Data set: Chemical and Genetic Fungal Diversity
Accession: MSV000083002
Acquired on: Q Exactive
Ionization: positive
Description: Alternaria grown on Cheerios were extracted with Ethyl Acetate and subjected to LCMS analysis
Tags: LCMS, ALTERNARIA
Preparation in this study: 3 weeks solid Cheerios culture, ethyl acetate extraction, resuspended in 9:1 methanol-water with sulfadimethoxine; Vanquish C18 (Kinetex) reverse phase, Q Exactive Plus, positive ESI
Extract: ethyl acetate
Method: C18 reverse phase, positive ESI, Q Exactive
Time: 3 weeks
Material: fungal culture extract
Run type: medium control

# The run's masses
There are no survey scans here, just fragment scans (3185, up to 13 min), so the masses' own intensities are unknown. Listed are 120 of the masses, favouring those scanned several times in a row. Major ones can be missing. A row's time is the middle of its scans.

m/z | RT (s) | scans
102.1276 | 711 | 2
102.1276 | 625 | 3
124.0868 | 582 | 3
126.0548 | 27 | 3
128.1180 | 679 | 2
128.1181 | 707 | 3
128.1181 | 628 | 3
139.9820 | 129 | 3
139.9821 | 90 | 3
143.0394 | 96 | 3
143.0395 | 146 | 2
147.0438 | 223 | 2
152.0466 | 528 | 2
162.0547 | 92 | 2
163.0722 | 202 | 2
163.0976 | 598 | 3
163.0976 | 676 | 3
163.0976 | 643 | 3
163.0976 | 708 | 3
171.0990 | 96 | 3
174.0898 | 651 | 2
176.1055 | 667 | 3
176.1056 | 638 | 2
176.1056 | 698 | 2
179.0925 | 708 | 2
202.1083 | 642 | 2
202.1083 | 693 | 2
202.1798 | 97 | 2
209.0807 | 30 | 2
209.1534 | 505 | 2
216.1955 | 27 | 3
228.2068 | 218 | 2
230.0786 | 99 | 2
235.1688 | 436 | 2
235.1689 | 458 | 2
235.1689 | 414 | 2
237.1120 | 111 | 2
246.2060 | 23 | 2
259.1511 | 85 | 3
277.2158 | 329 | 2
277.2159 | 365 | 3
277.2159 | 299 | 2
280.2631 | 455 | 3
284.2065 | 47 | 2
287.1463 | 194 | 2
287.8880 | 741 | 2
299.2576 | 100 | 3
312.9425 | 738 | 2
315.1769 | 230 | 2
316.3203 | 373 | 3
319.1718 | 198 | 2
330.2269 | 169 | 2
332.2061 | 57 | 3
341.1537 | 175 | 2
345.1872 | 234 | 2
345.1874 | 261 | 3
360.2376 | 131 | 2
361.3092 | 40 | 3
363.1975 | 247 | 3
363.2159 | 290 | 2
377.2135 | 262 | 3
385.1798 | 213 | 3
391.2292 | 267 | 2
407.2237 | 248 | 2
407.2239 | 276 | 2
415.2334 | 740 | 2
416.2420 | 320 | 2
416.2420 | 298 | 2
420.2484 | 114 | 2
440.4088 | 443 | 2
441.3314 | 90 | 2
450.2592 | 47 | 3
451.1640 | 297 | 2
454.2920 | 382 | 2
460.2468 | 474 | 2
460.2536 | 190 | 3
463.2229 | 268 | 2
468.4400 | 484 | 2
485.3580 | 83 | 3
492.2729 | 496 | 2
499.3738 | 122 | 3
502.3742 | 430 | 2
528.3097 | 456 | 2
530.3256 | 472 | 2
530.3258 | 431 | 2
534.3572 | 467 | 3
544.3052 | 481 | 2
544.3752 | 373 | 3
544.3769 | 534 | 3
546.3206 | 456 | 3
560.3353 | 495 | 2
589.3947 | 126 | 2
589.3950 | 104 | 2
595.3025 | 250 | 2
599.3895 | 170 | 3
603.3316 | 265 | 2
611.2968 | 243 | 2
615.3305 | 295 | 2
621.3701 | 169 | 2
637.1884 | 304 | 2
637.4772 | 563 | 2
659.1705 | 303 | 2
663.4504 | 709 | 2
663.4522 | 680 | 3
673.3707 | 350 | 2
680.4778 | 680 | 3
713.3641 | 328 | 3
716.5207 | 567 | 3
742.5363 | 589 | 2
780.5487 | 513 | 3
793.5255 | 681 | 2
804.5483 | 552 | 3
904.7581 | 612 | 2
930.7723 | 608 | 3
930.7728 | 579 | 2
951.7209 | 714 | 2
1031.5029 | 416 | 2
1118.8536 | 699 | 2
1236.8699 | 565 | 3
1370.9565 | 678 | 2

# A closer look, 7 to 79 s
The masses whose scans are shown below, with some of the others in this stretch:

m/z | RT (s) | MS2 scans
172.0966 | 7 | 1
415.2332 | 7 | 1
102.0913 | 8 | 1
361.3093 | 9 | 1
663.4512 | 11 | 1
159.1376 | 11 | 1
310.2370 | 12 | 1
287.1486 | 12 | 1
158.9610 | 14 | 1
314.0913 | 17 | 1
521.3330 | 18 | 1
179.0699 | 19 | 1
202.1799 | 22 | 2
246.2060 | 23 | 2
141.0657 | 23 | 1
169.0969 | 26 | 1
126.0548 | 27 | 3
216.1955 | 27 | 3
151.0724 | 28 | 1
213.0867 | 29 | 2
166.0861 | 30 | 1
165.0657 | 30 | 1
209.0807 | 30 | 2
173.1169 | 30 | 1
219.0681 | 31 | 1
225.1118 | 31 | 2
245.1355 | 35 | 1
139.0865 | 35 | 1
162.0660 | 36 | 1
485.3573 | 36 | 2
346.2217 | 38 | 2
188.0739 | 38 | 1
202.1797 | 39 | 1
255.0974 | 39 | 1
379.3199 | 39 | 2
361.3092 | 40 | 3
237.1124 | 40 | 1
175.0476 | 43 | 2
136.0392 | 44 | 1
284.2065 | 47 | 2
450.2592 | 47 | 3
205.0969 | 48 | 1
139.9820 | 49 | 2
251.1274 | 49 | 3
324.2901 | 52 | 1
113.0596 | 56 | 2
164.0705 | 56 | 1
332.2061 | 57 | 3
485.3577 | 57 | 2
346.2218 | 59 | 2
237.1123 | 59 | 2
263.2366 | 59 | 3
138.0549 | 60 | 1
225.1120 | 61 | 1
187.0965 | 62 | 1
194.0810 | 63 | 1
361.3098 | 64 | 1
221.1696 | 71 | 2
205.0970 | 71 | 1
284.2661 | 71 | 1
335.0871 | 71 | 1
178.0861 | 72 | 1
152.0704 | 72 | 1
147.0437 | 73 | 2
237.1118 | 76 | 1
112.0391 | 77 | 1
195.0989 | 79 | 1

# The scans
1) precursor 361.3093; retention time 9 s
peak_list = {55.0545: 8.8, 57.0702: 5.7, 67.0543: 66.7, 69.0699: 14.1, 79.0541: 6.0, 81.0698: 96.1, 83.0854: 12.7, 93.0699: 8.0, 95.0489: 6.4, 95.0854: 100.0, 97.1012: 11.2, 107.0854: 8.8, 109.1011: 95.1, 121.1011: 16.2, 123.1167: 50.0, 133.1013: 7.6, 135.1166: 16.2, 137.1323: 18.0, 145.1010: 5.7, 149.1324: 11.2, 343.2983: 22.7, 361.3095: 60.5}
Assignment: Peaks explained: 109.1011 C8H13+, 95.0854 C7H11+, 81.0698 C6H9+, 67.0543 C5H7+. Ion formula C24H41O2+; adduct and structure open. Estimated probability 1.00.

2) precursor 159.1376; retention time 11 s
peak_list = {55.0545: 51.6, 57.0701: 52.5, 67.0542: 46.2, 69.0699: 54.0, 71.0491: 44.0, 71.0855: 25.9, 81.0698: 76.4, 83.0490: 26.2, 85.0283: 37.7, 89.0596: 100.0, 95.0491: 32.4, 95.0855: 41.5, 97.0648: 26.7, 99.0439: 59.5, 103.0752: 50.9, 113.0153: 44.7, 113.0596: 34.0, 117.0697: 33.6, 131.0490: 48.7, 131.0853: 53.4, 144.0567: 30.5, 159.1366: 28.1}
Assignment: Fragment formulas: 81.0698 C6H9+, 69.0699 C5H9+. C9H19O2+; most likely C9H18O2 as [M+H]+. No structure assigned. Estimated probability 0.94.
Ranked candidates for C9H18O2 [M+H]+: Perlargonic acid, CCCCCCCCC(=O)O, p=17%; 7-methyloctanoic acid, CC(C)CCCCCC(=O)O, p=14%; 6-methyloctanoic acid, CCC(C)CCCCC(=O)O, p=7%; 4-Methyl-octanoic Acid, CCCCC(C)CCC(=O)O, p=5%; 4-hydroxynon-2-en-1-ol, CCCCCC(O)C=CCO, p=3%; something else, p=54%

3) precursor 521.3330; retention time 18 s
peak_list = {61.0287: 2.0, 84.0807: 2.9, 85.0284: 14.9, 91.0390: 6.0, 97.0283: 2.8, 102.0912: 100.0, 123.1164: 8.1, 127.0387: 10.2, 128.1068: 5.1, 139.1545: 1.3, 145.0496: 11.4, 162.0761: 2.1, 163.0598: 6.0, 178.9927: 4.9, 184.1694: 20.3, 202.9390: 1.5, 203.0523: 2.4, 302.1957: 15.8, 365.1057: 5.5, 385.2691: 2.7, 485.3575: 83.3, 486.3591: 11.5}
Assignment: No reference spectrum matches. No formula scored well. Neutral losses: HCl to 485.3575. By mass alone: 145.0496 C6H9O4+, 127.0387 C6H7O3+, 123.1164 C9H15+, 102.0912 C5H12NO+, 85.0284 C4H5O2+.

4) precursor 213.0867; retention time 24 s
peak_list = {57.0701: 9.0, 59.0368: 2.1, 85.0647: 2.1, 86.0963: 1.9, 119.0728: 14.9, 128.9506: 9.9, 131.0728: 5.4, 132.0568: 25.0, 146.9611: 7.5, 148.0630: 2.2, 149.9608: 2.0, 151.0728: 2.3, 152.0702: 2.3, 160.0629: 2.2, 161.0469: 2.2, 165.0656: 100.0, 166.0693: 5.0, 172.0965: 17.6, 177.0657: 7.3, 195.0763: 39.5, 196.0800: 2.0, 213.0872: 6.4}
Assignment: Assigned ions: 195.0763 C9H11N2O3+, 177.0657 C9H9N2O2+, 165.0656 C8H9N2O2+. [M+H]+ of C9H12N2O4; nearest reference NC(CO)C(O)c1ccc([N+](=O)[O-])cc1, or a close isomer. Belongs to Benzene and substituted derivatives.

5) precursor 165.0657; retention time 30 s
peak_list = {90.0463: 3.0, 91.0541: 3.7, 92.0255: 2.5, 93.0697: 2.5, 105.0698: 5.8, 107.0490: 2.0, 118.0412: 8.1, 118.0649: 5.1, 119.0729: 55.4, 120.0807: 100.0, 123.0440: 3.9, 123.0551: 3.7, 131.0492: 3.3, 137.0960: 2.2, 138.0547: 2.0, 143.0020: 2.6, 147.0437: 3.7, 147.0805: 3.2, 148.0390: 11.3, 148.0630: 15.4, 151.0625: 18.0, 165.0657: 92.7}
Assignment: C8H9N2O2+; most likely C8H8N2O2 as [M+H]+. No structure assigned.

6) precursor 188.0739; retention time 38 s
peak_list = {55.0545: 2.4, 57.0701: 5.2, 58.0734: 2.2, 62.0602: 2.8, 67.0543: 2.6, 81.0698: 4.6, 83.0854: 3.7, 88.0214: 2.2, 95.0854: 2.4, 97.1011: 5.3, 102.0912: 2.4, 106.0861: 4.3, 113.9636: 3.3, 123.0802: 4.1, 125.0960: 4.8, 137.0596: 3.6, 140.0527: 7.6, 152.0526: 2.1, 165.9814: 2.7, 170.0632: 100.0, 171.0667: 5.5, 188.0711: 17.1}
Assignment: Peaks explained: 170.0632 C8H12NOS+, 140.0527 C7H10NS+. C8H14NO2S+; most likely C8H13NO2S as [M+H]+. No structure assigned. Estimated probability 0.91. Likely class: Azoles.

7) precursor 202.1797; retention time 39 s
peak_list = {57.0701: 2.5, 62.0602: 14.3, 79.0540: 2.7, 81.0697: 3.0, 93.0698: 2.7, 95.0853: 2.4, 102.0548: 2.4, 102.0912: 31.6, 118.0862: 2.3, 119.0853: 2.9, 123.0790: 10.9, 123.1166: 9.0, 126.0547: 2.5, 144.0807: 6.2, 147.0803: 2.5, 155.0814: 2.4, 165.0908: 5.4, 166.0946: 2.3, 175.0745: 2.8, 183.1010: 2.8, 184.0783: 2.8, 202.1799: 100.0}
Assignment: Assigned product ions: 102.0912 C5H12NO+, 62.0602 C2H8NO+. Ion formula C11H24NO2+; adduct and structure open. Estimated probability 0.98.
Ranked candidates for C11H23NO2 [M+H]+: 4-Hydroxy-1-(2-hydroxyethyl)-2,2,6,6-tetramethylpiperidine, CC1(C)CC(O)CC(C)(C)N1CCO, p=34%; something else, p=66%

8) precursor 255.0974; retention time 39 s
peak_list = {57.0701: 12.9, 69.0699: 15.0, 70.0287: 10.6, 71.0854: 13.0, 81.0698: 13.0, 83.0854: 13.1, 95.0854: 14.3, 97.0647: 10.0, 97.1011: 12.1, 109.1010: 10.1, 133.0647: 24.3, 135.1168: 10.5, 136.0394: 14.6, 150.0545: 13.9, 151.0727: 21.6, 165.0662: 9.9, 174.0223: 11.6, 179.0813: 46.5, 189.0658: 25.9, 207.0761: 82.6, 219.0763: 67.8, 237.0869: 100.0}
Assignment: Peaks explained: 237.0869 C11H13N2O4+, 207.0761 C10H11N2O3+. Tentative composition C11H15N2O5+. Estimated probability 0.82.

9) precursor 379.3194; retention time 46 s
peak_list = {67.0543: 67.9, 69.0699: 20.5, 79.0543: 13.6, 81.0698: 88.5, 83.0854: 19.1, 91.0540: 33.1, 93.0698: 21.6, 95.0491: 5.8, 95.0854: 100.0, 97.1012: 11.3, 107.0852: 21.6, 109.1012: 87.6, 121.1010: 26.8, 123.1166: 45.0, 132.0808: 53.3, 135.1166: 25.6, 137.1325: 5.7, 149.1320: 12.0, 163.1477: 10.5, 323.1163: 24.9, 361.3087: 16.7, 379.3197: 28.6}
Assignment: Assigned product ions: 95.0854 C7H11+, 81.0698 C6H9+. Ion formula C24H43O3+; adduct and structure open. Estimated probability 0.98.

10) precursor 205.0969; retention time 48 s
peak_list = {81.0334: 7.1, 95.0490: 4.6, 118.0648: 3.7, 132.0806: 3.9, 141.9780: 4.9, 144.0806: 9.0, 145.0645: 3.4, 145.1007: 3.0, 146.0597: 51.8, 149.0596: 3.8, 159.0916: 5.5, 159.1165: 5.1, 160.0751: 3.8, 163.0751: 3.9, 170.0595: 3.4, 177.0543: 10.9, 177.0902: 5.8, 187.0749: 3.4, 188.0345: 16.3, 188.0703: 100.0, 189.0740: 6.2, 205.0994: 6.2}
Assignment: The precursor loses H3N (ammonia) to 188.0703, CH2O2 (formic acid (or H2O + CO)) to 159.0916. Marker ions: 159.0916 tryptophan immonium. C11H12N2O2, [M+H]+: Tryptophan or an isomer (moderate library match). NC(Cc1c[nH]c2ccccc12)C(=O)O Alternative with the same formula: O=C(O)CNCc1c[nH]c2ccccc12.

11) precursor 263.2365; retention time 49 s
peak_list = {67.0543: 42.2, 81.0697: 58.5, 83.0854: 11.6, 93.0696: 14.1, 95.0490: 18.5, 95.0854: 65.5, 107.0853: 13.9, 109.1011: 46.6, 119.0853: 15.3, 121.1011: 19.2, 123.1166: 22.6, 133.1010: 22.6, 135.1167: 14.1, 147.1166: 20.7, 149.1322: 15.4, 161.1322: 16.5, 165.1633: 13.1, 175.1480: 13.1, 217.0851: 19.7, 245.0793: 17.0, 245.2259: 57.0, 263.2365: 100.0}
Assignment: Fragments: 95.0854 C7H11+, 81.0697 C6H9+. Ion formula C18H31O+; adduct and structure open. Estimated probability 1.00. Likely class: Fatty Acyls.

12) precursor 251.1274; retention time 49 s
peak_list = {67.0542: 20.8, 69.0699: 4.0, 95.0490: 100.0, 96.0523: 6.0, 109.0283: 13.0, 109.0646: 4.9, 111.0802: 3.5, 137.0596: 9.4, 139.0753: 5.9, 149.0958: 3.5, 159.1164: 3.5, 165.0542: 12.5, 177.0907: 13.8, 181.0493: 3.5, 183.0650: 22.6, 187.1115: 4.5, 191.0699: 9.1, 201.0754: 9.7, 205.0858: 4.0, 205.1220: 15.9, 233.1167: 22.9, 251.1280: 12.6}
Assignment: Assigned ions: 233.1167 C14H17O3+, 183.0650 C9H11O4+, 95.0490 C6H7O+. C14H19O4+; most likely C14H18O4 as [M+H]+. No structure assigned. Estimated probability 0.97.
Ranked candidates for C14H18O4 [M+H]+: CC=CC=CC(=O)CCC1(C)OC(O)=C(C)C1=O, p=15%; CC=CC=CC(=O)C1CC(C)(O)C(O)=C(C)C1=O (in silico), p=3%; something else, p=82%

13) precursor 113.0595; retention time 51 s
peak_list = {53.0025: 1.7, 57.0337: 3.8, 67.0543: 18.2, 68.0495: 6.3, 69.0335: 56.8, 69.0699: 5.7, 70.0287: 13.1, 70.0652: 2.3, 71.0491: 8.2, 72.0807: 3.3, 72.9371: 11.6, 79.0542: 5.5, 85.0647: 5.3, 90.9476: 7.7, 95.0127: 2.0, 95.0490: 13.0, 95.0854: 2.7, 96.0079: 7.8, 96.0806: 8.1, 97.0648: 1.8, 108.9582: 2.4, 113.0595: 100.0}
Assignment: Peaks explained: 69.0335 C4H5O+, 67.0543 C5H7+. Ion formula C6H9O2+; adduct and structure open. Estimated probability 1.00.
Ranked candidates for C6H10O3 [M+H-H2O]+: (Hydroxyethyl)methacrylate, C=C(C)C(=O)OCCO, p=14%; something else, p=86%

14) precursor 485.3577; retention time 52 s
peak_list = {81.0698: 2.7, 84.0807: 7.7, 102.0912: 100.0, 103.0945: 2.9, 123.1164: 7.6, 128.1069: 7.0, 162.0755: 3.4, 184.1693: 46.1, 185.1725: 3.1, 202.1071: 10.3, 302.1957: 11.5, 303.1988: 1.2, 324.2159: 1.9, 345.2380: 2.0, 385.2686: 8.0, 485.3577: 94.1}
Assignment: Peaks explained: 184.1693 C11H22NO+, 102.0912 C5H12NO+. C26H49N2O6+; most likely C26H48N2O6 as [M+H]+. No structure assigned. Estimated probability 0.98. Likely class: Piperidines.
Ranked candidates for C26H48N2O6 [M+H]+: CC1(C)CC(OC(=O)CCC(=O)OC2CC(C)(C)N(CCO)C(C)(C)C2)CC(C)(C)N1CCO, p=49%; CCON1C(C)(C)CC(OC(=O)CCC(=O)OC2CC(C)(C)N(OCC)C(C)(C)C2)CC1(C)C, p=5%; something else, p=46%

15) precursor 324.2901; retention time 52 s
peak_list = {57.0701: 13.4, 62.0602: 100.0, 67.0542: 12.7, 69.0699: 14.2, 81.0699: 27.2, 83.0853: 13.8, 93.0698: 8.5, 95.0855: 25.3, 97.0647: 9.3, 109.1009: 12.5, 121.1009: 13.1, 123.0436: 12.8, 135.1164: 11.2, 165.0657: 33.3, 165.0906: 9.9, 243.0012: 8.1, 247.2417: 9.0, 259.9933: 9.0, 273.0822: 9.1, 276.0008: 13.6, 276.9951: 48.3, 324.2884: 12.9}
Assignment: Assigned ions: 95.0855 C7H11+, 81.0699 C6H9+, 62.0602 C2H8NO+. [M+H]+ of NAE 18:2, C20H37NO2 (rule-based lipid annotation).

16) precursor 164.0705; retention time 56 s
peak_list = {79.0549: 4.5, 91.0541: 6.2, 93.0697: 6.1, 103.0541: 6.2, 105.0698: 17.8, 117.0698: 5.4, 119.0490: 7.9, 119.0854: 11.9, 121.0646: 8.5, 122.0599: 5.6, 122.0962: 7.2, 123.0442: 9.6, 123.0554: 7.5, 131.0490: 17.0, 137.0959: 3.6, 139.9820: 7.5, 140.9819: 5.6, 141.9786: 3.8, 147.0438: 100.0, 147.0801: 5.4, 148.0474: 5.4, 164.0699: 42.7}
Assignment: Fragment formulas: 147.0438 C9H7O2+, 123.0442 C7H7O2+, 121.0646 C8H9O+, 119.0490 C8H7O+, 105.0698 C8H9+, 91.0541 C7H7+. Ion formula C9H10NO2+; adduct and structure open. Estimated probability 0.99.

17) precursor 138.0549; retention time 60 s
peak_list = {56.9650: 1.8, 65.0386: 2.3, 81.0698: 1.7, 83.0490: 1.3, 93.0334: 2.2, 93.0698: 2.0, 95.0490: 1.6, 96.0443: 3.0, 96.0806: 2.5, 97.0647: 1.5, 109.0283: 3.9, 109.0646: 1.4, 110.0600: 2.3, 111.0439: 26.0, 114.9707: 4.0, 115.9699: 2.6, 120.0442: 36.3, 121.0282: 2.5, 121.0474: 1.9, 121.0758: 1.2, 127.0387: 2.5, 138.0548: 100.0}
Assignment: Fragments: 121.0282 C7H5O2+, 120.0442 C7H6NO+, 111.0439 C6H7O2+, 110.0600 C6H8NO+, 109.0283 C6H5O2+, 96.0443 C5H6NO+. Ion formula C7H8NO2+; adduct and structure open. Estimated probability 1.00.

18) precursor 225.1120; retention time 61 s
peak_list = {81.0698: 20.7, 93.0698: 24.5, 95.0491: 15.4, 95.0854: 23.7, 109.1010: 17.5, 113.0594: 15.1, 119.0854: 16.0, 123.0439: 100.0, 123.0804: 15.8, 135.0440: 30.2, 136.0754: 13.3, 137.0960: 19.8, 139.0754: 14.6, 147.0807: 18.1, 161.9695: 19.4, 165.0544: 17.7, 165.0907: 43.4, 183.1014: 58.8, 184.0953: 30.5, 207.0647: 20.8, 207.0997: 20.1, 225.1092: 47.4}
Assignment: Peaks explained: 183.1014 C10H15O3+, 165.0907 C10H13O2+, 135.0440 C8H7O2+, 123.0439 C7H7O2+, 95.0854 C7H11+, 93.0698 C7H9+. C12H17O4+; most likely C12H16O4 as [M+H]+. No structure assigned. Estimated probability 0.90.

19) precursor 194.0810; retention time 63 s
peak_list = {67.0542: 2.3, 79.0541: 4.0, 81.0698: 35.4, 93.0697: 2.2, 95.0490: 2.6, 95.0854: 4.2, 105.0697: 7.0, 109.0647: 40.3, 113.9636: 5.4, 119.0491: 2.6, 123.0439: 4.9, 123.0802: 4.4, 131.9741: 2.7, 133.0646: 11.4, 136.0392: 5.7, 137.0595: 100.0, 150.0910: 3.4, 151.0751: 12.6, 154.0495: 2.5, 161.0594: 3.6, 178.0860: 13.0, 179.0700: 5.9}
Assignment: Assigned ions: 151.0751 C9H11O2+, 137.0595 C8H9O2+, 109.0647 C7H9O+, 81.0698 C6H9+. Ion formula C10H12NO3+; adduct and structure open. Estimated probability 0.96.

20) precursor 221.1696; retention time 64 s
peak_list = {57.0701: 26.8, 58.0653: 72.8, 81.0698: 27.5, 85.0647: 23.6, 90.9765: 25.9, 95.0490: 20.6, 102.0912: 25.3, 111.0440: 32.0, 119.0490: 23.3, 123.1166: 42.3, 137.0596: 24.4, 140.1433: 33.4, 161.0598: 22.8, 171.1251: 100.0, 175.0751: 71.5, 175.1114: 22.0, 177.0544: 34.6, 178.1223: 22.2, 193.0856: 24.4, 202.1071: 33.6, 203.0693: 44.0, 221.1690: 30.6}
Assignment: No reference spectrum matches. No formula scored well. By mass alone: 102.0912 C5H12NO+, 58.0653 C3H8N+, 57.0701 C4H9+.

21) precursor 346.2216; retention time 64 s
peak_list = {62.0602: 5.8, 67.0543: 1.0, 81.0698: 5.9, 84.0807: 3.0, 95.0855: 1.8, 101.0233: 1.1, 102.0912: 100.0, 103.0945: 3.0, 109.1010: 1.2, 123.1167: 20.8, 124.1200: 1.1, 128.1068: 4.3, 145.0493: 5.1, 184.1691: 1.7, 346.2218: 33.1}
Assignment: Peaks explained: 123.1167 C9H15+, 102.0912 C5H12NO+, 81.0698 C6H9+, 62.0602 C2H8NO+. Ion formula C17H32NO6+; adduct and structure open. Estimated probability 0.99.

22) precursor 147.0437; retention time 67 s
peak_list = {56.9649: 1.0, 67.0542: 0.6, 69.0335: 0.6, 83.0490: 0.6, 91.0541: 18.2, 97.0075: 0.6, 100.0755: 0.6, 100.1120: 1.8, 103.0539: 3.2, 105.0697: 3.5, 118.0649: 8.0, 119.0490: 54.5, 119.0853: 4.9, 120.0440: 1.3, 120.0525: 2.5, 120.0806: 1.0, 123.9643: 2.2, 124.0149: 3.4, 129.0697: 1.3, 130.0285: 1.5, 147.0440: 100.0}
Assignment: Peaks explained: 119.0490 C8H7O+, 91.0541 C7H7+. Ion formula C9H7O2+; adduct and structure open. Estimated probability 1.00.

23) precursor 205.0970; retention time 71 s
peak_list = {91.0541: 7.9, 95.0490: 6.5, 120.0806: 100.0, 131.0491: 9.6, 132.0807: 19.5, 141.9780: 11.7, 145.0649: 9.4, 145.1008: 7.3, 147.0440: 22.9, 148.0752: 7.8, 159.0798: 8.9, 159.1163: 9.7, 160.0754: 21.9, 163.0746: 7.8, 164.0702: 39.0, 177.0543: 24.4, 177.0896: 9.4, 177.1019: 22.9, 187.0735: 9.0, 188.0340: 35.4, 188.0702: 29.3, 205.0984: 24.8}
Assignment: Assigned product ions: 188.0702 C11H10NO2+, 164.0702 C9H10NO2+, 120.0806 C8H10N+. Ion formula C11H13N2O2+; adduct and structure open. Estimated probability 0.99.

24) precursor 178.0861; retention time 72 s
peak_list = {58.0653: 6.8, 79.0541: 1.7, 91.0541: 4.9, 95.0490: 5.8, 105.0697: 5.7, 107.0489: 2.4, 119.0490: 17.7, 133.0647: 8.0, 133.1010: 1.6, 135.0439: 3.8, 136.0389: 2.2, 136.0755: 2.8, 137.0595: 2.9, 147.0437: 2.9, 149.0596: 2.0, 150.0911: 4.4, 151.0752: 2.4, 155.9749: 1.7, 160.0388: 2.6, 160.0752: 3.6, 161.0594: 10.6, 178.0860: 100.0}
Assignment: Assigned ions: 161.0594 C10H9O2+, 133.0647 C9H9O+, 119.0490 C8H7O+. Ion formula C10H12NO2+; adduct and structure open. Estimated probability 1.00.

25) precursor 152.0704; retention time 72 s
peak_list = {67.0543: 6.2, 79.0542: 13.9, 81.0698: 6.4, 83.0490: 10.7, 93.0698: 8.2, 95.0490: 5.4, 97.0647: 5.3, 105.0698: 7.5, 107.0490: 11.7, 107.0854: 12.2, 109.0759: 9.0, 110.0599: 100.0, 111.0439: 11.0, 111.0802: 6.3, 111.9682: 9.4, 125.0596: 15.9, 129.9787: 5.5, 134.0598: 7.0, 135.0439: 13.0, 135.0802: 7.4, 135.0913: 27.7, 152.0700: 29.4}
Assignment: Peaks explained: 135.0439 C8H7O2+, 125.0596 C7H9O2+, 111.0439 C6H7O2+, 110.0599 C6H8NO+, 107.0490 C7H7O+, 79.0542 C6H7+. Ion formula C8H10NO2+; adduct and structure open. Estimated probability 1.00.

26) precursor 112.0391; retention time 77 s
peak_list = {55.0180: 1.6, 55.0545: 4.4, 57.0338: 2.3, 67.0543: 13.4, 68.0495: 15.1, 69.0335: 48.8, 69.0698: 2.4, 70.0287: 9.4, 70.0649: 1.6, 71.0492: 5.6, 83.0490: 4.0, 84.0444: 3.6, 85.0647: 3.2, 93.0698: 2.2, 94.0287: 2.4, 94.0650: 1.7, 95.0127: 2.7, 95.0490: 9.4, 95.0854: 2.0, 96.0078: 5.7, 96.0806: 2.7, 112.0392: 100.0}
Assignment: Tentative composition C5H6NO2+. A better scan would help confirm this. Estimated probability 0.76.

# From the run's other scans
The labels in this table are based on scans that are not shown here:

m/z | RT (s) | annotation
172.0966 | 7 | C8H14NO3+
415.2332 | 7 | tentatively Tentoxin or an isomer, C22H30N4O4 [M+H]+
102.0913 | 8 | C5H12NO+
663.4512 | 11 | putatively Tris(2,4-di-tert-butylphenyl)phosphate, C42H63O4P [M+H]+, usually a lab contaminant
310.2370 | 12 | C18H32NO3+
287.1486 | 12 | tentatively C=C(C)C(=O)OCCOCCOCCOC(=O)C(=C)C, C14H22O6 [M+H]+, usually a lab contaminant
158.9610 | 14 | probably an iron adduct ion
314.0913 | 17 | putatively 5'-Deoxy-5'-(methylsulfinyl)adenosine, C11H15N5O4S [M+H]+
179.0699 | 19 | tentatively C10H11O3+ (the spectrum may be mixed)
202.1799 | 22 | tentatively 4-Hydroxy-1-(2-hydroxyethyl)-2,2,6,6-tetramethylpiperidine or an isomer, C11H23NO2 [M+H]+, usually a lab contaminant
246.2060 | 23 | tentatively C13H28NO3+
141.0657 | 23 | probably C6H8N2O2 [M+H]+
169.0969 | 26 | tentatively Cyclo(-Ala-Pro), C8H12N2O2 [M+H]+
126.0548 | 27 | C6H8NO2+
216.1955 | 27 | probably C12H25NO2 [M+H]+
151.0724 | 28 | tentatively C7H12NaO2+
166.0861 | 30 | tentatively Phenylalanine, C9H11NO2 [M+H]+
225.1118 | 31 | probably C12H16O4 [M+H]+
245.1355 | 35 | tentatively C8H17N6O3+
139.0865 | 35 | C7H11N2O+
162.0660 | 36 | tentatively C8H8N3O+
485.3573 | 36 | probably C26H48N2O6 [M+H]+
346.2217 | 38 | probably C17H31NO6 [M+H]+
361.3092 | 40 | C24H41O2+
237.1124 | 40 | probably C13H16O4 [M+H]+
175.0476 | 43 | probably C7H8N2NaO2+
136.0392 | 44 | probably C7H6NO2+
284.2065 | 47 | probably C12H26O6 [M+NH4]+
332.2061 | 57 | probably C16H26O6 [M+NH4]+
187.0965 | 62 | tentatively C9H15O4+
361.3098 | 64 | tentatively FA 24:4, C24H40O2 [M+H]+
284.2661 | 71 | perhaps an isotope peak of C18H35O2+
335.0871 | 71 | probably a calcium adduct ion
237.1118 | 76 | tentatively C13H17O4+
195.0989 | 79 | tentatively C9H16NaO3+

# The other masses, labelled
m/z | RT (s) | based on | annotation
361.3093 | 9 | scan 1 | C24H41O2+
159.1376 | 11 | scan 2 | probably C9H18O2 [M+H]+
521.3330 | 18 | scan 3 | unassigned
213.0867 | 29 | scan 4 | tentatively NC(CO)C(O)c1ccc([N+](=O)[O-])cc1 or an isomer, C9H12N2O4 [M+H]+
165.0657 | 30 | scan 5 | probably C8H8N2O2 [M+H]+
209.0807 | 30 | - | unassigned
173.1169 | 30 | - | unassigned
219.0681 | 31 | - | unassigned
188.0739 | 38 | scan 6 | probably C8H13NO2S [M+H]+
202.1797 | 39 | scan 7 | C11H24NO2+
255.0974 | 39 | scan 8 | tentatively C11H15N2O5+
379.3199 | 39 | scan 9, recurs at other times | C24H43O3+ (perhaps background, or a peak's tail)
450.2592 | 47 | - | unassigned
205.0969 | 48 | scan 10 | tentatively Tryptophan or an isomer, C11H12N2O2 [M+H]+
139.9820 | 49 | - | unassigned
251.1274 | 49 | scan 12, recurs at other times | probably C14H18O4 [M+H]+ (perhaps background, or a peak's tail)
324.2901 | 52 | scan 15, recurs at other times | NAE 18:2, C20H37NO2 [M+H]+ (perhaps background, or a peak's tail)
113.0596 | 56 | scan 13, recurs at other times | C6H9O2+ (perhaps background, or a peak's tail)
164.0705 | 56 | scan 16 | C9H10NO2+
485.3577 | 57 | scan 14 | probably C26H48N2O6 [M+H]+
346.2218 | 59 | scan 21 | C17H32NO6+
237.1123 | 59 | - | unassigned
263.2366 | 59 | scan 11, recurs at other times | C18H31O+ (perhaps background, or a peak's tail)
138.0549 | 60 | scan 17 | C7H8NO2+
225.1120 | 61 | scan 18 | probably C12H16O4 [M+H]+
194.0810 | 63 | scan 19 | C10H12NO3+
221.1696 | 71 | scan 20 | unassigned
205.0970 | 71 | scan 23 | C11H13N2O2+
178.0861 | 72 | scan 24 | C10H12NO2+
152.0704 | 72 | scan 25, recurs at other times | C8H10NO2+ (perhaps background, or a peak's tail)
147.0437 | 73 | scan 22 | C9H7O2+
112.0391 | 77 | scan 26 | tentatively C5H6NO2+